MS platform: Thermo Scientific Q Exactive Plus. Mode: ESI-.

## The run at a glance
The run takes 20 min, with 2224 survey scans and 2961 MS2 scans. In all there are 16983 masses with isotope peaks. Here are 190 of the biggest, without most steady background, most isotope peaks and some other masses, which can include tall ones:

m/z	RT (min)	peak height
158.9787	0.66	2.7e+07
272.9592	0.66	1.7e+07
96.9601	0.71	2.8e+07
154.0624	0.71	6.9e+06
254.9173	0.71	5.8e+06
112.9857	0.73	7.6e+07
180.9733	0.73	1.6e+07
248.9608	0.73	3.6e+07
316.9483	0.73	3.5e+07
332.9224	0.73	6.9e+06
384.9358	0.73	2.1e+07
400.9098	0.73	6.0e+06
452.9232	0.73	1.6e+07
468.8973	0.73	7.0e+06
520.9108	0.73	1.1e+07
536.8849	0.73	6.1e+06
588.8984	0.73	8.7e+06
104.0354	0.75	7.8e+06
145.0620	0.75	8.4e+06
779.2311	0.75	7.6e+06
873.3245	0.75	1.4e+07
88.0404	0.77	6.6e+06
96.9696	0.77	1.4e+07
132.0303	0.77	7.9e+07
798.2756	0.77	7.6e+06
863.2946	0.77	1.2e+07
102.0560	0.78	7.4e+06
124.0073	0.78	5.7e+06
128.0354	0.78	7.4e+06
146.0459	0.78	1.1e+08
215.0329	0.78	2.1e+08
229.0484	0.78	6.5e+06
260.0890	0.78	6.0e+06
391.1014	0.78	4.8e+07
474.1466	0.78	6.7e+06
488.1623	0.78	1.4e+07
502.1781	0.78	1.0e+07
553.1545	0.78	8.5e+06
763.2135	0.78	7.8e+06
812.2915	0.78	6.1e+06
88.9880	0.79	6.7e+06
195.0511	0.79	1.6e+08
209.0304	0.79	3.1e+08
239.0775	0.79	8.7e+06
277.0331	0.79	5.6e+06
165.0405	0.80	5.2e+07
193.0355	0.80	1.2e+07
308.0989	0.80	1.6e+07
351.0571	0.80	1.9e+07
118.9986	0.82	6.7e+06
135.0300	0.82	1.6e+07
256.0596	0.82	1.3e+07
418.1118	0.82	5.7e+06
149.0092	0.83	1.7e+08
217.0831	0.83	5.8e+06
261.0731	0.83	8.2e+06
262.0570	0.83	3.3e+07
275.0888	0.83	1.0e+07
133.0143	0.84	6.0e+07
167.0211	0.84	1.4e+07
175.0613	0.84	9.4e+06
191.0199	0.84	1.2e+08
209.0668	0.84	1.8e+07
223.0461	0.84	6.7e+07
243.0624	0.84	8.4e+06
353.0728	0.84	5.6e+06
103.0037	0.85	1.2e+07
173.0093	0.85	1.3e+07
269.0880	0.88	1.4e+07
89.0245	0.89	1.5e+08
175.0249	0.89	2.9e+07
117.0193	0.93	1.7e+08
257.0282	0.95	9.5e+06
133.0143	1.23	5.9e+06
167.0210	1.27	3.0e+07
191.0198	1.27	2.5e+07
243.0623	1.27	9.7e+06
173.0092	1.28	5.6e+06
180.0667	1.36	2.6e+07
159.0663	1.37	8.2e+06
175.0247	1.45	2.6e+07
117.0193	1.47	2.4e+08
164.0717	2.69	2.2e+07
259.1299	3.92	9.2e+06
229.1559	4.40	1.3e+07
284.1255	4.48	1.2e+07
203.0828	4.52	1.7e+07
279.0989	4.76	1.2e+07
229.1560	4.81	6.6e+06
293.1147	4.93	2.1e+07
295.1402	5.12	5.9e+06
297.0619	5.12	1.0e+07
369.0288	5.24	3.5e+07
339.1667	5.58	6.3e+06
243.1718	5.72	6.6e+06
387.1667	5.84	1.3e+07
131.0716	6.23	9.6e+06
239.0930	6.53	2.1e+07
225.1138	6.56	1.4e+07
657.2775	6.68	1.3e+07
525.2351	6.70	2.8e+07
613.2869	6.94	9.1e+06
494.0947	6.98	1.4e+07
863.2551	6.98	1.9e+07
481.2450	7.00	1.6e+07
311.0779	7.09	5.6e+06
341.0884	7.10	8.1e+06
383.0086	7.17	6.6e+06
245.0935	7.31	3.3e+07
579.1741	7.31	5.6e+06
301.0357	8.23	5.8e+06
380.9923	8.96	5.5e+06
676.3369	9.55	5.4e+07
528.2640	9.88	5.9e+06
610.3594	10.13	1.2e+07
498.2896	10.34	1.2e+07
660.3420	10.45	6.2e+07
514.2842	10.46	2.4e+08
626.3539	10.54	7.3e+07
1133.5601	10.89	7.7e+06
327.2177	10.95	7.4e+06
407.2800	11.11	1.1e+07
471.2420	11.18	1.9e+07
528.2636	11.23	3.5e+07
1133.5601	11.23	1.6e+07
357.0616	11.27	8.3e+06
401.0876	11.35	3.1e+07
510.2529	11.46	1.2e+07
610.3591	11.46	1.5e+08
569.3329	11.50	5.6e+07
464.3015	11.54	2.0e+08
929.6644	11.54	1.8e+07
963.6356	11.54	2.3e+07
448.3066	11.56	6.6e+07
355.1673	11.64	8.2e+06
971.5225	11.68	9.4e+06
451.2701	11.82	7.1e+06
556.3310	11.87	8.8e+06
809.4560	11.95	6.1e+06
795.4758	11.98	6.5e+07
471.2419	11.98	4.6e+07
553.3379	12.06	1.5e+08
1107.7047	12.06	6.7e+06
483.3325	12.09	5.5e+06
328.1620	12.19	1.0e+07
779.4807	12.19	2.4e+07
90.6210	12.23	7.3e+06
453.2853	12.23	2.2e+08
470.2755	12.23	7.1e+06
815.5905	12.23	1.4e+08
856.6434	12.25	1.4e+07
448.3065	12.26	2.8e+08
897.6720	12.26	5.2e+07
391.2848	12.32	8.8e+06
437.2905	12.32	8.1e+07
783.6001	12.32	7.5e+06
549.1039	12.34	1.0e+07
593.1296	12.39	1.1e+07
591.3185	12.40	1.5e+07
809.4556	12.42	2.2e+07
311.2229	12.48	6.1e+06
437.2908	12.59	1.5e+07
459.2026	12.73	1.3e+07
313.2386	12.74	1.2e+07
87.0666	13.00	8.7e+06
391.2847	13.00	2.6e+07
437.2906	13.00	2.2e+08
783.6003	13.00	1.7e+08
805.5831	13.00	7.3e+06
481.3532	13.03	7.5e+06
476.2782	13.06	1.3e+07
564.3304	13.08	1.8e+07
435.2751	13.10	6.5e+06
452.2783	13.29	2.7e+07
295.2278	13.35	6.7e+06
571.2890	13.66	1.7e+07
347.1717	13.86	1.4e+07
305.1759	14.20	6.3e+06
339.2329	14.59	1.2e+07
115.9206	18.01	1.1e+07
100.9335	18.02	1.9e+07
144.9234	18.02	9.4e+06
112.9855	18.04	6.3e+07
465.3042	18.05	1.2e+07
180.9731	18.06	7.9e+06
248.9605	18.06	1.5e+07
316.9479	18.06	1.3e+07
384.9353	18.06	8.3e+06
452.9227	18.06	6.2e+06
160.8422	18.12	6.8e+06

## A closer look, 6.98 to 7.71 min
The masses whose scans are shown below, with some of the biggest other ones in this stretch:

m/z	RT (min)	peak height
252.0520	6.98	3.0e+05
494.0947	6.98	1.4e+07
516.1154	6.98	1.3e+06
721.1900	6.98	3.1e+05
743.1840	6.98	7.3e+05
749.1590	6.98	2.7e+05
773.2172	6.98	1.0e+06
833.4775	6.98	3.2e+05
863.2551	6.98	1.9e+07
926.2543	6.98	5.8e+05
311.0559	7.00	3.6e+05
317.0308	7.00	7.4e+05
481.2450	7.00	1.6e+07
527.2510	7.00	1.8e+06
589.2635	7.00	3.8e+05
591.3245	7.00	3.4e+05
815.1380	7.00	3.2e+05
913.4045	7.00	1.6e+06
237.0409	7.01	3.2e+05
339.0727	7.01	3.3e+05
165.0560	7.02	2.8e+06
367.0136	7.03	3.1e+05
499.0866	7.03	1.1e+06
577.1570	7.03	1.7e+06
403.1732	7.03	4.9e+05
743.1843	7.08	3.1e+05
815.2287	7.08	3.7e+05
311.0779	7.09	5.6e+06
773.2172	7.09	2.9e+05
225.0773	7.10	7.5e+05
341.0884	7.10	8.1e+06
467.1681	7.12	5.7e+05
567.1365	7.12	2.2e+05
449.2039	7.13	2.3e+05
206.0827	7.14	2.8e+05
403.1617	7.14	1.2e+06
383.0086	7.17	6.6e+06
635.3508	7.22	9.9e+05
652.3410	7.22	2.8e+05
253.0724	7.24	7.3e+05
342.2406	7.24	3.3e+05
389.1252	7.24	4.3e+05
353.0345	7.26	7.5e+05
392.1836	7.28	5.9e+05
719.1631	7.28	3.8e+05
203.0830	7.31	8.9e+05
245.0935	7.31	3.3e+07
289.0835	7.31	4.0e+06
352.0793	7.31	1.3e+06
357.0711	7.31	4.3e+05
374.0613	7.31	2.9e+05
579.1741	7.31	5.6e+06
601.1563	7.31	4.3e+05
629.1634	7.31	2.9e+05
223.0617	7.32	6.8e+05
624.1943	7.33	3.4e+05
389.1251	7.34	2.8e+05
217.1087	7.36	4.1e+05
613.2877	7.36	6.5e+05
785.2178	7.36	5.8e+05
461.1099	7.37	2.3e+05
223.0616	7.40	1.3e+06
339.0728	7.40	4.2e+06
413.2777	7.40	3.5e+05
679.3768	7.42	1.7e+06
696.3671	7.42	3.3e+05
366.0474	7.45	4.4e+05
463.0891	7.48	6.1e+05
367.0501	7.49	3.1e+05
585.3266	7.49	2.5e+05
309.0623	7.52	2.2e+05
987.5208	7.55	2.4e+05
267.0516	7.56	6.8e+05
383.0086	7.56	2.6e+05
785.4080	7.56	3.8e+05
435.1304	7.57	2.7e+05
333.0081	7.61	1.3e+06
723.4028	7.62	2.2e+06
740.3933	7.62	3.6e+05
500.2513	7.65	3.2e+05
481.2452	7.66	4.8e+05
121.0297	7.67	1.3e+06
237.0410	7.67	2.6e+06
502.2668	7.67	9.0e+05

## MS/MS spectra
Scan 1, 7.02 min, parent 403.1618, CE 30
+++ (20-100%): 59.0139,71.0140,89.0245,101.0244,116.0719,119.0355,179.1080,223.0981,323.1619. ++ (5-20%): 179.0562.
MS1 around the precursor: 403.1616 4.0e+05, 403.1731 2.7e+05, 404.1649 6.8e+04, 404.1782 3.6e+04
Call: Losses from the precursor: C6H12O6 to 223.0981. Low-mass fragments fit 116.0719 C5H10NO2-, 101.0244 C4H5O3-, 89.0245 C3H5O3-, 71.0140 C3H3O2-, 59.0139 C2H3O2-.

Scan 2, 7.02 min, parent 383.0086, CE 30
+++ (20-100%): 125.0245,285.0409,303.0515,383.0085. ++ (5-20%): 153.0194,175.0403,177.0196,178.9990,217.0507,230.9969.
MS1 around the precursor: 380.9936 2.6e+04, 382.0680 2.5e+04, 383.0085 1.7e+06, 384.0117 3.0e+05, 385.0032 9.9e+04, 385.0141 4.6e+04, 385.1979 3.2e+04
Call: Composition C15H11O10S-; not identified further. (p = 1.00). Likely class: Flavonoids.
Peak formulas, by exact mass:
  125.0245 C6H5O3-
  153.0194 C7H5O4-
  175.0403 C10H7O3-
  177.0196 C9H5O4-
  217.0507 C12H9O4-
  230.9969 C8H7O6S-
  285.0409 C15H9O6-
  303.0515 C15H11O7-
  383.0085 precursor

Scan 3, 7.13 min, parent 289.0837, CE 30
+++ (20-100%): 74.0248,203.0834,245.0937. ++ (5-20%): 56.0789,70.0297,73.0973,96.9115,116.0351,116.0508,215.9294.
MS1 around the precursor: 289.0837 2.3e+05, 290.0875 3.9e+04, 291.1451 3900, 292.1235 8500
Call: Likely formula C14H14N2O5 ([M-H]-, ion C14H13N2O5-). (p = 0.97). Likely class: Carboxylic acids and derivatives.
Peak formulas, by exact mass:
  70.0297 C3H4NO-
  74.0248 C2H4NO2-
  116.0351 C4H6NO3-
  116.0508 C8H6N-
  203.0834 C11H11N2O2-
  245.0937 C13H13N2O3-
Possible structures for C14H14N2O5 [M-H]- (probability):
  0.16 Malonyltryptophan, O=C(O)CC(=O)NC(Cc1c[nH]c2ccccc12)C(=O)O
  0.84 not listed

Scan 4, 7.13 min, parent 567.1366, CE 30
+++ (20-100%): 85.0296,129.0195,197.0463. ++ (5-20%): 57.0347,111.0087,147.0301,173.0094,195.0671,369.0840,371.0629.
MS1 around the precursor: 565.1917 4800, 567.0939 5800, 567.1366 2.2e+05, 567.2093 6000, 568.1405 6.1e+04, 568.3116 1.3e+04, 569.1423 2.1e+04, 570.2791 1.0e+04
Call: Ion formula probably C25H27O15-. (p = 0.51).
Peak formulas, by exact mass:
  57.0347 C3H5O-
  85.0296 C4H5O2-
  111.0087 C5H3O3-
  129.0195 C5H5O4-
  147.0301 C5H7O5-
  173.0094 C6H5O6-
  195.0671 C10H11O4-
  197.0463 C9H9O5-
  369.0840 C16H17O10-
  371.0629 C15H15O11-

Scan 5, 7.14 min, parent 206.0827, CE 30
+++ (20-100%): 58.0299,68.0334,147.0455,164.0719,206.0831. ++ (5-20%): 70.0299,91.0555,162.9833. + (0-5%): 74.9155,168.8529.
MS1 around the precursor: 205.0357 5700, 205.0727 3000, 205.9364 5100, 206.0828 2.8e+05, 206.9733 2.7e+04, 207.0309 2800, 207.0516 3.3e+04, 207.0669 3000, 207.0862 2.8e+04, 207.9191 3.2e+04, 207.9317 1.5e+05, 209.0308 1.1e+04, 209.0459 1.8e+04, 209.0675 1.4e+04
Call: C11H13NO3, seen as [M-H]-. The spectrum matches N-acetylphenylalanine, CC(=O)NC(Cc1ccccc1)C(=O)O (MSI level 2). Isomers are not excluded. Class: Organic acids and derivatives / Carboxylic acids and derivatives.
Peak formulas, by exact mass:
  58.0299 C2H4NO-
  70.0299 C3H4NO-
  91.0555 C7H7-
  147.0455 C9H7O2-
  164.0719 C9H10NO2-
  206.0831 precursor

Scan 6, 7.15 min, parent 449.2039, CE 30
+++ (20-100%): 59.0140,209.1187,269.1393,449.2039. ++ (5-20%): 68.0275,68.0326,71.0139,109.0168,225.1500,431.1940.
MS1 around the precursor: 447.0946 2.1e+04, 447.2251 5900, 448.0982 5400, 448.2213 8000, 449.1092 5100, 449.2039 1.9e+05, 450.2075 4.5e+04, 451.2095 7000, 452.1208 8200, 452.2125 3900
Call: Likely formula C20H34O11 ([M-H]-, ion C20H33O11-). (p = 0.94).
Peak formulas, by exact mass:
  59.0140 C2H3O2-
  71.0139 C3H3O2-
  209.1187 C12H17O3-
  225.1500 C13H21O3-
  269.1393 C14H21O5-
  449.2039 precursor
Possible structures for C20H34O11 [M-H]- (probability):
  0.23 CC(CC=CCC(C)C(CC(=O)O)OC1OC(CO)C(O)C(O)C1O)C(O)CC(=O)O
  0.77 not listed

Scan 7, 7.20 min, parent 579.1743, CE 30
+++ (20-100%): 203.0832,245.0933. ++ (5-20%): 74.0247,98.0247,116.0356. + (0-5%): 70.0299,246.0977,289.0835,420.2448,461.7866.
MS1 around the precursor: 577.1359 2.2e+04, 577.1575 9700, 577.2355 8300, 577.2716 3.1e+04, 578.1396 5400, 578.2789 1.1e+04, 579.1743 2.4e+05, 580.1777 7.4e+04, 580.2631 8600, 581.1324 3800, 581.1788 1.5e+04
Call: Comes out with scan 3, and the two masses fit one molecule, C14H14N2O5, as [M-H]- there and [2M-H]- here. The ion is then C28H27N4O10-.
Peak formulas, by exact mass:
  74.0247 C2H4NO2-
  98.0247 C4H4NO2-
  116.0356 C4H6NO3-
  203.0832 C11H11N2O2-
  245.0933 C13H13N2O3-
  289.0835 C14H13N2O5-

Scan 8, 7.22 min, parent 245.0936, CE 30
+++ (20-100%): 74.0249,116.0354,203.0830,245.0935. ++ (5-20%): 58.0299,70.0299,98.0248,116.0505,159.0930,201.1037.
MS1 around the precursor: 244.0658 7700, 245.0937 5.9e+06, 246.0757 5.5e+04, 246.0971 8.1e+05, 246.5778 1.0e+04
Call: Putatively N-Acetyltryptophan (C13H14N2O3, [M-H]-): CC(O)=NC(Cc1c[nH]c2ccccc12)C(=O)O. (Organic acids and derivatives / Carboxylic acids and derivatives).
Peak formulas, by exact mass:
  58.0299 C2H4NO-
  70.0299 C3H4NO-
  74.0249 C2H4NO2- glycinate
  98.0248 C4H4NO2-
  116.0354 C4H6NO3-
  116.0505 C8H6N-
  159.0930 C10H11N2-
  201.1037 C12H13N2O-
  203.0830 C11H11N2O2-
  245.0935 precursor

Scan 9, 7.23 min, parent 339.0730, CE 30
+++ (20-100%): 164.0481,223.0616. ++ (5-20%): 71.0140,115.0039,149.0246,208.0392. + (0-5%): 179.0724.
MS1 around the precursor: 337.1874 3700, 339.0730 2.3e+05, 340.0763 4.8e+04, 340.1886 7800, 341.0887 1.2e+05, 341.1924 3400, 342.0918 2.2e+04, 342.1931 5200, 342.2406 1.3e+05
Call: [M-H]- of Sinapoyl malate (C15H16O9); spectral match. COc1cc(C=CC(=O)OC(CC(=O)O)C(=O)O)cc(OC)c1O No standard was run, so an isomer is possible. Class: Cinnamic acids and derivatives.
Peak formulas, by exact mass:
  71.0140 C3H3O2-
  115.0039 C4H3O4-
  149.0246 C8H5O3-
  164.0481 C9H8O3-•
  223.0616 C11H11O5-

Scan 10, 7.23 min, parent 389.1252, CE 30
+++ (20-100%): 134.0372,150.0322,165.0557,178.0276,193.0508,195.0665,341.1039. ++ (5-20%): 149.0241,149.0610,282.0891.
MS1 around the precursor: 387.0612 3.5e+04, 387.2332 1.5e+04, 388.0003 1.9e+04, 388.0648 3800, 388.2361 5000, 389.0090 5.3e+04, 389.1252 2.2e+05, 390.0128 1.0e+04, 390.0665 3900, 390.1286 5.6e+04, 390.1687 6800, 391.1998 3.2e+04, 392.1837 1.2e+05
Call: Level 3: related to the [M-H]- ion of 3-methoxy-4-[2-methoxy-4-(1,2,3-trihydroxypropyl)phenoxy]benzoic acid, COc1cc(C(=O)O)ccc1Oc1ccc(C(O)C(O)CO)cc1OC, with +C2H2 (+26.0157 Da). (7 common, 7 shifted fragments) Likely C20H22O8, observed as [M-H]-. Probably C2H2 more (two carbons and a double bond); the site is not known. The scaffold is a hypothesis.
Peak formulas, by exact mass:
  134.0372 C8H6O2-•
  149.0241 C8H5O3-
  149.0610 C9H9O2-
  150.0322 C8H6O3-•
  165.0557 C9H9O3-
  178.0276 C9H6O4-•
  193.0508 C10H9O4-
  195.0665 C10H11O4-
  282.0891 C17H14O4-•
  341.1039 C19H17O6-

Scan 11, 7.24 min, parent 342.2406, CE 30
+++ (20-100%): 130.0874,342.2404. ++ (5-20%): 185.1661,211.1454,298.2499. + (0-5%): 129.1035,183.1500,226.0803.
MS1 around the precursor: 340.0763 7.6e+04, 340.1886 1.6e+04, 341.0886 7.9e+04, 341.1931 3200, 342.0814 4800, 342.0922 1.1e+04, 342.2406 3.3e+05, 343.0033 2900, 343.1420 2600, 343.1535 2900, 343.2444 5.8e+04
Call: Likely formula C17H33N3O4 ([M-H]-, ion C17H32N3O4-). (p = 0.97). Likely class: Polypeptides.
Peak formulas, by exact mass:
  129.1035 C6H13N2O-
  130.0874 C6H12NO2-
  183.1500 C10H19N2O-
  185.1661 C10H21N2O-
  211.1454 C11H19N2O2-
  298.2499 C16H32N3O2-
  342.2404 precursor

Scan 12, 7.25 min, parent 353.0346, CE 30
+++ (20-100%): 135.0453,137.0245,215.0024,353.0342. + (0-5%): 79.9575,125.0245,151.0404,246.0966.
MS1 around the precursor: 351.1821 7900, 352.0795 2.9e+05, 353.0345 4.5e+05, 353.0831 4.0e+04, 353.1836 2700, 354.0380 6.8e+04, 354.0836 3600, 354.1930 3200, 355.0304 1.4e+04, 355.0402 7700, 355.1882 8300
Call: Composition C15H13O8S-; not identified further. (p = 0.99).
Peak formulas, by exact mass:
  125.0245 C6H5O3-
  135.0453 C8H7O2-
  137.0245 C7H5O3-
  215.0024 C8H7O5S-
  353.0342 precursor

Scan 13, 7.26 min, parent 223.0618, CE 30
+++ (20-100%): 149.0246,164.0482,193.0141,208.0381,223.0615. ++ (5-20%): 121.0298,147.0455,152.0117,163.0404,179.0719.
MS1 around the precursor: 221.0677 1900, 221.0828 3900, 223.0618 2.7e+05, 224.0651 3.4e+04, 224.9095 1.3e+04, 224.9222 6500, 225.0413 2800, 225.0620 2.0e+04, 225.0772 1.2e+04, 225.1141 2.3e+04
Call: C11H12O5, seen as [M-H]-. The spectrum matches Sinapic acid, COc1cc(C=CC(=O)O)cc(OC)c1O (MSI level 2). Compound class: Cinnamic acids and derivatives.
Peak formulas, by exact mass:
  149.0246 C8H5O3-
  152.0117 C7H4O4-•
  163.0404 C9H7O3- coumarate
  164.0482 C9H8O3-•
  179.0719 C10H11O3-
  193.0141 C9H5O5-
  208.0381 C10H8O5-•
  223.0615 precursor

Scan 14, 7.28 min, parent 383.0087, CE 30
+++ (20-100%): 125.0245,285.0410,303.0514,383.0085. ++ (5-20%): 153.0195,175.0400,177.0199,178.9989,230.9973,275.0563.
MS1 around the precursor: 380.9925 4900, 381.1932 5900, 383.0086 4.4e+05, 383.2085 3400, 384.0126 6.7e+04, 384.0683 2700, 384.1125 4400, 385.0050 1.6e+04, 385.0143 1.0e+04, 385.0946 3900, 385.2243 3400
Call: Likely formula C15H12O10S ([M-H]-, ion C15H11O10S-). (p = 0.99). Likely class: Flavonoids.
Peak formulas, by exact mass:
  125.0245 C6H5O3-
  153.0195 C7H5O4-
  175.0400 C10H7O3-
  177.0199 C9H5O4-
  230.9973 C8H7O6S-
  275.0563 C14H11O6-
  285.0410 C15H9O6-
  303.0514 C15H11O7-
  383.0085 precursor

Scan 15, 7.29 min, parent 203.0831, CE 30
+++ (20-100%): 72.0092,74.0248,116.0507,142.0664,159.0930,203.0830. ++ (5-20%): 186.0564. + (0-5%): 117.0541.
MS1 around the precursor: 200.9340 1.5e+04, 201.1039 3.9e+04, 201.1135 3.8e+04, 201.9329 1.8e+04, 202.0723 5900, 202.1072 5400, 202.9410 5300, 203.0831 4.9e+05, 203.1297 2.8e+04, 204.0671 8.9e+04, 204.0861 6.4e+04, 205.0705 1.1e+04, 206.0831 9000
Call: Appears at about the same time as scan 8, whose fragments include this mass, so it may be a piece broken off in the ion source. From this scan alone: Neutral formula C11H12N2O2 ([M-H]-); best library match Tryptophan, SMILES NC(Cc1c[nH]c2ccccc12)C(=O)O. (Organoheterocyclic compounds > Indoles and derivatives).
Peak formulas, by exact mass:
  72.0092 C2H2NO2-
  74.0248 C2H4NO2- glycinate
  116.0507 C8H6N-
  142.0664 C10H8N-
  159.0930 C10H11N2-
  186.0564 C11H8NO2-
  203.0830 precursor

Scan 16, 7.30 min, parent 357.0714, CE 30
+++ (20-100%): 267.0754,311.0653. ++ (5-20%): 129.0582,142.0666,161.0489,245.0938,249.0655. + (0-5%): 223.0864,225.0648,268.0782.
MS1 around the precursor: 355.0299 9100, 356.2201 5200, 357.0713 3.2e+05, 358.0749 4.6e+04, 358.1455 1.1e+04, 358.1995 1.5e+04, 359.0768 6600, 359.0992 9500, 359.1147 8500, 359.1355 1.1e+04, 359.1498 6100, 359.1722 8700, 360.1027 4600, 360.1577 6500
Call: Comes out with scan 3, and together they fit one molecule, C14H14N2O5, as [M-H]- there and [M-H+HCOONa]- here. From this scan alone: Ranked ion formulas (unconfirmed): C15H12F3N2O5- 0.19. Losses from the precursor: CH2O2 to 311.0653. Low-mass fragments fit 142.0666 C10H8N-.

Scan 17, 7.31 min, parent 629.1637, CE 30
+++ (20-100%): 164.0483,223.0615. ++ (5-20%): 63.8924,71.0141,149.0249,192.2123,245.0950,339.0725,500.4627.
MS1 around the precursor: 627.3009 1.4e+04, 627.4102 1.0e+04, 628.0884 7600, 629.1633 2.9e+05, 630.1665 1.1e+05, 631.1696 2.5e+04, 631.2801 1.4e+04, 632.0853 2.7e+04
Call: Ranked ion formulas (unconfirmed): C27H34O15P- 0.58. The first would be C27H35O15P as [M-H]-. Assuming C27H34O15P-: fragment formulas: 339.0725 C15H15O9-, 245.0950 C11H18O4P-, 223.0615 C11H11O5-, 149.0249 C8H5O3-, 71.0141 C3H3O2-.

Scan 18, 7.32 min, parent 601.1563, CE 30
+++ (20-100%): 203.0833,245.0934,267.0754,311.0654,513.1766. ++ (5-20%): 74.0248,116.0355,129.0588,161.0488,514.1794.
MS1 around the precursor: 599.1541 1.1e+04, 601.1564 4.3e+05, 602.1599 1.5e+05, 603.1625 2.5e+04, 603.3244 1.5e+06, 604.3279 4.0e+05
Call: Elutes with scan 3, and together they fit one molecule, C14H14N2O5, as [M-H]- there and [2M+Na-2H]- here. That would make the ion C28H26N4NaO10-.
Peak formulas, by exact mass:
  74.0248 C2H4NO2-
  116.0355 C4H6NO3-
  161.0488 C9H7NO2-•
  245.0934 C13H13N2O3-
  267.0754 C13H12N2NaO3-
  311.0654 C14H12N2NaO5-

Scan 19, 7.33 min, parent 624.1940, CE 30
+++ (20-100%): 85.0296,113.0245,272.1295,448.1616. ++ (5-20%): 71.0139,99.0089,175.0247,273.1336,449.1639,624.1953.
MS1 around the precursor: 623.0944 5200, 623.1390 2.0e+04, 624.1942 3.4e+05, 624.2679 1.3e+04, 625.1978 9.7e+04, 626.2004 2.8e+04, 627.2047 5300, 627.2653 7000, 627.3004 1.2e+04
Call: Likely formula C28H35NO15 ([M-H]-, ion C28H34NO15-). (p = 0.98).
Peak formulas, by exact mass:
  71.0139 C3H3O2-
  85.0296 C4H5O2-
  99.0089 C4H3O3-
  113.0245 C5H5O3-
  175.0247 C6H7O6-
  272.1295 C16H18NO3-
  448.1616 C22H26NO9-
  624.1953 precursor

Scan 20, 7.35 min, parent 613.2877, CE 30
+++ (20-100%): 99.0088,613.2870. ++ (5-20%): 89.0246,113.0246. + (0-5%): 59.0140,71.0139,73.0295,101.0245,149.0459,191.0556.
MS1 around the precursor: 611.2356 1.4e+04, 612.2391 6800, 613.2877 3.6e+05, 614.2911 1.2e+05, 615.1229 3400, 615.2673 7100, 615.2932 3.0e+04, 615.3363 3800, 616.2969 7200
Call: Likely formula C30H46O13 ([M-H]-, ion C30H45O13-). (p = 0.99). Likely class: Prenol lipids.
Peak formulas, by exact mass:
  59.0140 C2H3O2-
  71.0139 C3H3O2-
  73.0295 C3H5O2-
  89.0246 C3H5O3-
  99.0088 C4H3O3-
  101.0245 C4H5O3-
  113.0246 C5H5O3-
  149.0459 C5H9O5-
  191.0556 C7H11O6-
  613.2870 precursor

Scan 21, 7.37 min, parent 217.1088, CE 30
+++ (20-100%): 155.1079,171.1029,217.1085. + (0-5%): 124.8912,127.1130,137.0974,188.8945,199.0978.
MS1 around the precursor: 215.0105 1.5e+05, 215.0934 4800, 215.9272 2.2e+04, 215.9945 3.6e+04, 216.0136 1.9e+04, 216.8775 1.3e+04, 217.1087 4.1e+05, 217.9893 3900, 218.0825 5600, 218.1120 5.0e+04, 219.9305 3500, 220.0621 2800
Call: Composition C10H17O5-; not identified further. (p = 1.00).
Peak formulas, by exact mass:
  127.1130 C8H15O-
  137.0974 C9H13O-
  155.1079 C9H15O2-
  171.1029 C9H15O3-
  199.0978 C10H15O4-
  217.1085 precursor

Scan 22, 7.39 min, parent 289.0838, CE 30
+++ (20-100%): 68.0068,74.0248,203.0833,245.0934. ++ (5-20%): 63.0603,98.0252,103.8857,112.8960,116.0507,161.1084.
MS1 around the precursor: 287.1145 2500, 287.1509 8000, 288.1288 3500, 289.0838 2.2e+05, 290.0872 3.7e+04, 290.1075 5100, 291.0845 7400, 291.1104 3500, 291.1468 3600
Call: Likely formula C14H14N2O5 ([M-H]-, ion C14H13N2O5-). (p = 0.94). Likely class: Carboxylic acids and derivatives.
Peak formulas, by exact mass:
  74.0248 C2H4NO2-
  98.0252 C4H4NO2-
  116.0507 C8H6N-
  203.0833 C11H11N2O2-
  245.0934 C13H13N2O3-
Possible structures for C14H14N2O5 [M-H]- (probability):
  0.16 Malonyltryptophan, O=C(O)CC(=O)NC(Cc1c[nH]c2ccccc12)C(=O)O
  0.84 not listed

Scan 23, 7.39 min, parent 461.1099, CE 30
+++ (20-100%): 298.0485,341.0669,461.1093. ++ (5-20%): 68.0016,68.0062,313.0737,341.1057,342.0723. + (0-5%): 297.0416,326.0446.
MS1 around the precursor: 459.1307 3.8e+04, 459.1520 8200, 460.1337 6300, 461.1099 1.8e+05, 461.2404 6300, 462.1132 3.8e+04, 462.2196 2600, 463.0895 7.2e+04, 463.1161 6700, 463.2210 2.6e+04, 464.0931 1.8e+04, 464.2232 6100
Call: Likely Swertiajaponin, COc1cc2oc(-c3ccc(O)c(O)c3)cc(=O)c2c(O)c1C1OC(CO)C(O)C(O)C1O or a close isomer (C22H22O11, [M-H]-). (p = 0.76). Likely class: Flavonoids.
Peak formulas, by exact mass:
  298.0485 C16H10O6-•
  341.0669 C18H13O7-
  461.1093 precursor

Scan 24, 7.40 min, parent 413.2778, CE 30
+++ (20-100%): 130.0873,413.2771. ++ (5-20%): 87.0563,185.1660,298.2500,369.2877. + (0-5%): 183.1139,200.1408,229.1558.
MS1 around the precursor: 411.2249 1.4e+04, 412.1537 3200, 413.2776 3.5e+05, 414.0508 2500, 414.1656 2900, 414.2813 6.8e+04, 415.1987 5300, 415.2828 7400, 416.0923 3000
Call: Likely formula C20H38N4O5 ([M-H]-, ion C20H37N4O5-). (p = 0.86).
Peak formulas, by exact mass:
  87.0563 C3H7N2O-
  130.0873 C6H12NO2-
  183.1139 C9H15N2O2-
  185.1660 C10H21N2O-
  200.1408 C9H18N3O2-
  229.1558 C11H21N2O3-
  298.2500 C16H32N3O2-
  369.2877 C19H37N4O3-
  413.2771 precursor
Possible structures for C20H38N4O5 [M-H]- (probability):
  0.05 CC(C)CC(NC(=O)C(NC(=O)C(CC(C)C)NC(=O)C(C)N)C(C)C)C(=O)O (in silico)
  0.03 CCC(C)C(NC(=O)C(C)N)C(=O)NC(C(=O)NC(CC(C)C)C(=O)O)C(C)C (in silico)
  0.03 CCC(C)C(NC(=O)C(NC(=O)C(NC(=O)C(C)N)C(C)CC)C(C)C)C(=O)O (in silico)
  0.89 not listed

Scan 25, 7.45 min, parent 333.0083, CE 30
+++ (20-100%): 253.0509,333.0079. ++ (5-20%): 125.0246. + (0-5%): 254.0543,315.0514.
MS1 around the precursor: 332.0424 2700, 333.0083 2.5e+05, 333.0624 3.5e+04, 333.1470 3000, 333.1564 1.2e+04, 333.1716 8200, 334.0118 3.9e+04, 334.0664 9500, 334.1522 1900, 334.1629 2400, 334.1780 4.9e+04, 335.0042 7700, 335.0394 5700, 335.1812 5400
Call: Likely formula C15H10O7S ([M-H]-, ion C15H9O7S-). (p = 0.99).
Peak formulas, by exact mass:
  253.0509 C15H9O4-
  333.0079 precursor
Possible structures for C15H10O7S [M-H]- (probability):
  0.10 Daidzein 4'-sulfate, O=c1c(-c2ccc(OS(=O)(=O)O)cc2)coc2cc(O)ccc12
  0.03 [3-(4-hydroxyphenyl)-4-oxochromen-7-yl] hydrogen sulfate, O=c1c(-c2ccc(O)cc2)coc2cc(OS(=O)(=O)O)ccc12
  0.87 not listed

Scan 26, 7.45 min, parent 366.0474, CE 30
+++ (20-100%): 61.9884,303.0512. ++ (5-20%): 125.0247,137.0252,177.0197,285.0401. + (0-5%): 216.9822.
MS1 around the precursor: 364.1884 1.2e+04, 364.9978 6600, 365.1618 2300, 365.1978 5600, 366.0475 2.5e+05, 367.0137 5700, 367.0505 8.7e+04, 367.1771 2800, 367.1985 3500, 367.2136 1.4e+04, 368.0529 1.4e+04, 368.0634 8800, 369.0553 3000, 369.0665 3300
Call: Ion formula probably C15H12NO10-. (p = 0.83).
Peak formulas, by exact mass:
  125.0247 C6H5O3-
  137.0252 C7H5O3-
  177.0197 C9H5O4-

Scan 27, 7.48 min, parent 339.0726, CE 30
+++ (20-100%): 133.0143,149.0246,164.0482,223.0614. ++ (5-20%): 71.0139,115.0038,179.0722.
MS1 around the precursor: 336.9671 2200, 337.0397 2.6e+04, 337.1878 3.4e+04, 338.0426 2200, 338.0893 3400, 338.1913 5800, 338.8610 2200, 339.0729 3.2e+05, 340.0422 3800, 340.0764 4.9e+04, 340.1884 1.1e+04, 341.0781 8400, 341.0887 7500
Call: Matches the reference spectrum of Sinapoyl malate. Formula C15H16O9, ion [M-H]-, structure COc1cc(C=CC(=O)OC(CC(=O)O)C(=O)O)cc(OC)c1O. (Phenylpropanoids and polyketides > Cinnamic acids and derivatives).
Peak formulas, by exact mass:
  71.0139 C3H3O2-
  115.0038 C4H3O4-
  133.0143 C4H5O5-
  149.0246 C8H5O3-
  164.0482 C9H8O3-•
  179.0722 C10H11O3-
  223.0614 C11H11O5-

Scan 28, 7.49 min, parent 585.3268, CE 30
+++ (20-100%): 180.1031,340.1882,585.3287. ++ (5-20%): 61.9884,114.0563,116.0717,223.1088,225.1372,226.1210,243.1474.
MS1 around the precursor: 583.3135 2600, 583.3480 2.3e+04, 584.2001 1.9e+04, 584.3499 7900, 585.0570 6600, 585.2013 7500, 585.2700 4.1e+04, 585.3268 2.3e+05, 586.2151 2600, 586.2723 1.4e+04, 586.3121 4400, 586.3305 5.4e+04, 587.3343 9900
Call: Low-mass fragments fit 116.0717 C5H10NO2-, 114.0563 C5H8NO2-.

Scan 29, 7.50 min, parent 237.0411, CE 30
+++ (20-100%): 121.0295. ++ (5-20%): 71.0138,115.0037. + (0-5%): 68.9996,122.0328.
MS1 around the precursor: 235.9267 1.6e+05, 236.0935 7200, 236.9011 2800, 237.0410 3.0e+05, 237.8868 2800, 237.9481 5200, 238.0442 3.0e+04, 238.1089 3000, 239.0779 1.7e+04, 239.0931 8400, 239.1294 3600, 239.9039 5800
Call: Likely formula C11H10O6 ([M-H]-, ion C11H9O6-). (p = 1.00). Likely class: Benzene and substituted derivatives.
Peak formulas, by exact mass:
  71.0138 C3H3O2-
  115.0037 C4H3O4-
  121.0295 C7H5O2-
Possible structures for C11H10O6 [M-H]- (probability):
  0.61 2-(benzoyloxy)butanedioic acid, O=C(O)CC(OC(=O)c1ccccc1)C(=O)O
  0.39 not listed

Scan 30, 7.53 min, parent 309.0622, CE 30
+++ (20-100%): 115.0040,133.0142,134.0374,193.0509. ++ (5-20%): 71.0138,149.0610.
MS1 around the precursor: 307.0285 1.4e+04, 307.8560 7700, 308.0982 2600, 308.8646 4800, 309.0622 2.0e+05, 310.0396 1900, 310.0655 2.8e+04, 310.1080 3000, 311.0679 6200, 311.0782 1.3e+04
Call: Putatively feruloyl malate (C14H14O8, [M-H]-): COc1cc(C=CC(=O)OC(CC(=O)O)C(=O)O)ccc1O. Class: Cinnamic acids and derivatives.
Peak formulas, by exact mass:
  71.0138 C3H3O2-
  115.0040 C4H3O4-
  133.0142 C4H5O5-
  134.0374 C8H6O2-•
  149.0610 C9H9O2-
  193.0509 C10H9O4-

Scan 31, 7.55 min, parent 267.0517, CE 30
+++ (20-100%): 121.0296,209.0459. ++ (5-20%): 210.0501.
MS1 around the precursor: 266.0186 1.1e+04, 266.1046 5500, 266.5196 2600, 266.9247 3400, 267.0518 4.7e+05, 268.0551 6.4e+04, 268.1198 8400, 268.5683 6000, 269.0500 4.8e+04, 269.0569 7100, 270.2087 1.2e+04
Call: Likely formula C12H12O7 ([M-H]-, ion C12H11O7-). (p = 0.99). Likely class: Benzene and substituted derivatives.
Peak formulas, by exact mass:
  121.0296 C7H5O2-
  209.0459 C10H9O5-
Possible structures for C12H12O7 [M-H]- (probability):
  0.14 O=C(O)COC(=O)c1ccc(C(=O)OCCO)cc1 (in silico)
  0.86 not listed

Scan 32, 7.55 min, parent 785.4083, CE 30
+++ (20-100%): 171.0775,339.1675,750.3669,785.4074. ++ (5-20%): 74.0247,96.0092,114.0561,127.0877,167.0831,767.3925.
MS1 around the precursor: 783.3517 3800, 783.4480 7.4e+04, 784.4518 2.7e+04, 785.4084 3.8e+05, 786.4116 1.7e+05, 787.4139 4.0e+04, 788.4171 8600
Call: Low-mass fragments fit 171.0775 C7H11N2O3-, 167.0831 C8H11N2O2-, 127.0877 C6H11N2O-, 114.0561 C5H8NO2-, 96.0092 C4H2NO2-, 74.0247 C2H4NO2-.

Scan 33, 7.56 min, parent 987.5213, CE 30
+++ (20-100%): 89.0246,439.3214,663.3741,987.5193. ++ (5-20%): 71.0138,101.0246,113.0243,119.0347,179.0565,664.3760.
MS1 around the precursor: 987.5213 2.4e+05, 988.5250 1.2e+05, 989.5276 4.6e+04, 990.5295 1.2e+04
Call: Low-mass fragments fit 113.0243 C5H5O3-, 101.0246 C4H5O3-, 89.0246 C3H5O3-, 71.0138 C3H3O2-.

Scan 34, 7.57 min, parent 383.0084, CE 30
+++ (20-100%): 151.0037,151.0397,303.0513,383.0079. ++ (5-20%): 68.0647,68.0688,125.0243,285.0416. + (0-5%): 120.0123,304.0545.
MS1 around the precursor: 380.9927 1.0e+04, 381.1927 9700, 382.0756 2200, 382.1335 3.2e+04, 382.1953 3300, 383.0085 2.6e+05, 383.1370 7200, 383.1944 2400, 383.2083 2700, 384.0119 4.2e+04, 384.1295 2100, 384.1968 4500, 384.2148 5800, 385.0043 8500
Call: Likely formula C15H12O10S ([M-H]-, ion C15H11O10S-). (p = 0.99). Likely class: Flavonoids.
Peak formulas, by exact mass:
  125.0243 C6H5O3-
  151.0397 C8H7O3-
  303.0513 C15H11O7-
  383.0079 precursor
Possible structures for C15H12O10S [M-H]- (probability):
  0.07 O=C1CC(c2cc(O)c(O)c(OS(=O)(=O)O)c2)Oc2cc(O)cc(O)c21 (in silico)
  0.03 O=C1CC(c2cc(O)c(OS(=O)(=O)O)c(O)c2)Oc2cc(O)cc(O)c21 (in silico)
  0.90 not listed

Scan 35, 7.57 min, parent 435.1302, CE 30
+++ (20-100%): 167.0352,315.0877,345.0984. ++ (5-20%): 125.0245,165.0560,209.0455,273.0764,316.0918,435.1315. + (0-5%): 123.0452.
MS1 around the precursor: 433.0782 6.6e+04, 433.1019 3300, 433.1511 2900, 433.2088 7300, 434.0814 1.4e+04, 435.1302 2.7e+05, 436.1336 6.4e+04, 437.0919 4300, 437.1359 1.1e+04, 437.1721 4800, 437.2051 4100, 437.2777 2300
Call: C21H24O10, seen as [M-H]-. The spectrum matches Nothofagin, O=C(CCc1ccc(O)cc1)c1c(O)cc(O)c(C2OC(CO)C(O)C(O)C2O)c1O (MSI level 2). (Phenylpropanoids and polyketides > Linear 1,3-diarylpropanoids).
Peak formulas, by exact mass:
  125.0245 C6H5O3-
  165.0560 C9H9O3-
  167.0352 C8H7O4-
  209.0455 C10H9O5-
  273.0764 C15H13O5-
  315.0877 C17H15O6-
  345.0984 C18H17O7-
  435.1315 precursor

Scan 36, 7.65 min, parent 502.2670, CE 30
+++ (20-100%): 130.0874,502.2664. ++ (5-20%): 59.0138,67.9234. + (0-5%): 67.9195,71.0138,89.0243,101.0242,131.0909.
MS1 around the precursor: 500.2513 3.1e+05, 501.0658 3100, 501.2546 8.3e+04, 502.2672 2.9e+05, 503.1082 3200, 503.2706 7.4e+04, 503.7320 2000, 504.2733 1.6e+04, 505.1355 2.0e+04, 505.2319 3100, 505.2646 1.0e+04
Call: Likely formula C24H41NO10 ([M-H]-, ion C24H40NO10-). (p = 0.96).
Peak formulas, by exact mass:
  59.0138 C2H3O2-
  89.0243 C3H5O3-
  101.0242 C4H5O3-
  130.0874 C6H12NO2-
  502.2664 precursor

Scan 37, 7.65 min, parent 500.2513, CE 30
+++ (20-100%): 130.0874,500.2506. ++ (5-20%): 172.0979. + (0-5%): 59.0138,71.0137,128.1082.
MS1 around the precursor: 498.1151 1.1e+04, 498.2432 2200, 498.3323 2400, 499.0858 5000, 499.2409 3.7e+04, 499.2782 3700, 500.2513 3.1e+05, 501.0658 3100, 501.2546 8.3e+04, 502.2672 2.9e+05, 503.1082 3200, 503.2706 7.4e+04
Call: Likely formula C24H39NO10 ([M-H]-, ion C24H38NO10-). (p = 0.99).
Peak formulas, by exact mass:
  59.0138 C2H3O2-
  71.0137 C3H3O2-
  130.0874 C6H12NO2-
  172.0979 C8H14NO3-
  500.2506 precursor

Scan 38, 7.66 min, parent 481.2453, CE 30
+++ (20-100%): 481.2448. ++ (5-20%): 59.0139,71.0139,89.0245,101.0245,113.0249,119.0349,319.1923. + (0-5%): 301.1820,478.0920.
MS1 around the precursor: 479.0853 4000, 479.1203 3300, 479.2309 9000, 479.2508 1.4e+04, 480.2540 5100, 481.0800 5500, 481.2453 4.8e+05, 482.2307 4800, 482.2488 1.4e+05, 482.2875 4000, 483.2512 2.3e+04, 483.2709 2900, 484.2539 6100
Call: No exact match. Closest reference: a known compound, CC(C)=CCc1cc(OC2OC(CO)C(O)C(O)C2O)cc(CC=C(C)C)c1C(O)C(=O)O ([M-H]- 465.2130), shifted by +16.0313 (+CH4). 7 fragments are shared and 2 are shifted. So [M-H]- of C25H38O9. The formula is firmer than the structure.
Peak formulas, by exact mass:
  59.0139 C2H3O2-
  71.0139 C3H3O2-
  89.0245 C3H5O3-
  101.0245 C4H5O3-
  113.0249 C5H5O3-
  119.0349 C4H7O4-
  301.1820 C19H25O3-
  319.1923 C19H27O4-
  481.2448 precursor

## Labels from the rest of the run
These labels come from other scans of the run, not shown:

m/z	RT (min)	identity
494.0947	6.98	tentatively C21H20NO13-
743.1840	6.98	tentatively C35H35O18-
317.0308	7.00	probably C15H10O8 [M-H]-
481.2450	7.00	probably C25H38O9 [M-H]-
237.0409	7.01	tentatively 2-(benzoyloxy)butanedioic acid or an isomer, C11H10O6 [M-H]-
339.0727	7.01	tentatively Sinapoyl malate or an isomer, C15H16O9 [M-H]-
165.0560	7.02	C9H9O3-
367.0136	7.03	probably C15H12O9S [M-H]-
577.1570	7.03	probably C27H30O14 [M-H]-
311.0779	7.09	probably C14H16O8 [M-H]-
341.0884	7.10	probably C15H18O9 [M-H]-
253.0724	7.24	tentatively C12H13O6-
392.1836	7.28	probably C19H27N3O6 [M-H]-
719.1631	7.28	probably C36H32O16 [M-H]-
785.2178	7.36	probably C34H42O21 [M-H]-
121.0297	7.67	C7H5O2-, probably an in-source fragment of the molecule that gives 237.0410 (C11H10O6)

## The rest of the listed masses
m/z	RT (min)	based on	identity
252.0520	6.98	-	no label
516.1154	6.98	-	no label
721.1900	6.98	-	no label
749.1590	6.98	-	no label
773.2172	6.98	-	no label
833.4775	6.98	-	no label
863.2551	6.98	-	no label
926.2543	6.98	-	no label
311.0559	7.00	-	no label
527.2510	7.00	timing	probably [M+HCOO]- of the molecule that gives 481.2450 (C25H38O9)
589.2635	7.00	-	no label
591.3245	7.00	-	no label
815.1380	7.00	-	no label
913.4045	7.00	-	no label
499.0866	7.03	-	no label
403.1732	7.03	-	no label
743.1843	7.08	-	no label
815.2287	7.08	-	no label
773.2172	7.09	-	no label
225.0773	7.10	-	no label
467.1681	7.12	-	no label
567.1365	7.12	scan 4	tentatively C25H27O15-
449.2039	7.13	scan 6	probably C20H34O11 [M-H]-
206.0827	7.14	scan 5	putatively N-acetylphenylalanine, C11H13NO3 [M-H]-
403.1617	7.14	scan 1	no label
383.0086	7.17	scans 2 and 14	probably C15H12O10S [M-H]-
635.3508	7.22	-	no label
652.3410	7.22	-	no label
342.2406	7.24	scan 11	probably C17H33N3O4 [M-H]-
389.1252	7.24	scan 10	probably C20H22O8 [M-H]-
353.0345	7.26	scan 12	C15H13O8S-
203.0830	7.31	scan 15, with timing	putatively Tryptophan, C11H12N2O2 [M-H]-, though it may just be an in-source fragment of the molecule that gives 245.0935 (putatively N-Acetyltryptophan)
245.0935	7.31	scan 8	putatively N-Acetyltryptophan, C13H14N2O3 [M-H]-
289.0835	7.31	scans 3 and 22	probably C14H14N2O5 [M-H]-
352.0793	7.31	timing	probably [M+NO3]- of the molecule that gives 289.0835 (C14H14N2O5)
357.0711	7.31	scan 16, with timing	probably [M-H+HCOONa]- of the molecule that gives 289.0835 (C14H14N2O5)
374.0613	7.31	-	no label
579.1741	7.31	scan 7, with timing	probably [2M-H]- of the molecule that gives 289.0835 (C14H14N2O5)
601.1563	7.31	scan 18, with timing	probably [2M+Na-2H]- of the molecule that gives 289.0835 (C14H14N2O5)
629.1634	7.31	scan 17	no label
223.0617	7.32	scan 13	putatively Sinapic acid, C11H12O5 [M-H]-
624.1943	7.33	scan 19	probably C28H35NO15 [M-H]-
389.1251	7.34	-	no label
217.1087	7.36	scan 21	C10H17O5-
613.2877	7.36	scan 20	probably C30H46O13 [M-H]-
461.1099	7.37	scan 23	likely Swertiajaponin or an isomer, C22H22O11 [M-H]-
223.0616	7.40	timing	probably an in-source fragment of the molecule that gives 339.0728 (putatively Sinapoyl malate)
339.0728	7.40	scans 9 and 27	putatively Sinapoyl malate, C15H16O9 [M-H]-
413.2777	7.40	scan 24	probably C20H38N4O5 [M-H]-
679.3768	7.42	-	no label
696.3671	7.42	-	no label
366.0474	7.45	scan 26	tentatively C15H12NO10-
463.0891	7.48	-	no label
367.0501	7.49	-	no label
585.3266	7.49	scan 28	no label
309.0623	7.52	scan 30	putatively feruloyl malate, C14H14O8 [M-H]-
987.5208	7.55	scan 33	no label
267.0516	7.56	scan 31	probably C12H12O7 [M-H]-
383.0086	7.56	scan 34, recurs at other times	probably C15H12O10S [M-H]- (perhaps background, or a peak's tail)
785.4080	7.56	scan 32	no label
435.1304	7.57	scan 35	putatively Nothofagin, C21H24O10 [M-H]-
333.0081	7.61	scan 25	probably C15H10O7S [M-H]-
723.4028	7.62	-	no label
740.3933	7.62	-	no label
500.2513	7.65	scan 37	probably C24H39NO10 [M-H]-
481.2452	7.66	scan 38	probably C25H38O9 [M-H]-
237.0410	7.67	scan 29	probably C11H10O6 [M-H]-
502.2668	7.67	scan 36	probably C24H41NO10 [M-H]-

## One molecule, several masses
- At 7.00 min, 2 masses probably come from one molecule, C25H38O9: 481.2450 [M-H]- and 527.2510 [M+HCOO]-.
- At 7.31 min, 5 masses probably come from one molecule, C14H14N2O5: 289.0835 [M-H]-, 352.0793 [M+NO3]-, 357.0711 [M-H+HCOONa]-, 579.1741 [2M-H]- and 601.1563 [2M+Na-2H]-.
- At 7.40 min, 2 masses probably come from one molecule, putatively Sinapoyl malate (C15H16O9): 339.0728 [M-H]- and 223.0616 fragment.
- At 7.67 min, 2 masses probably come from one molecule, C11H10O6: 237.0410 [M-H]- and 121.0297 fragment.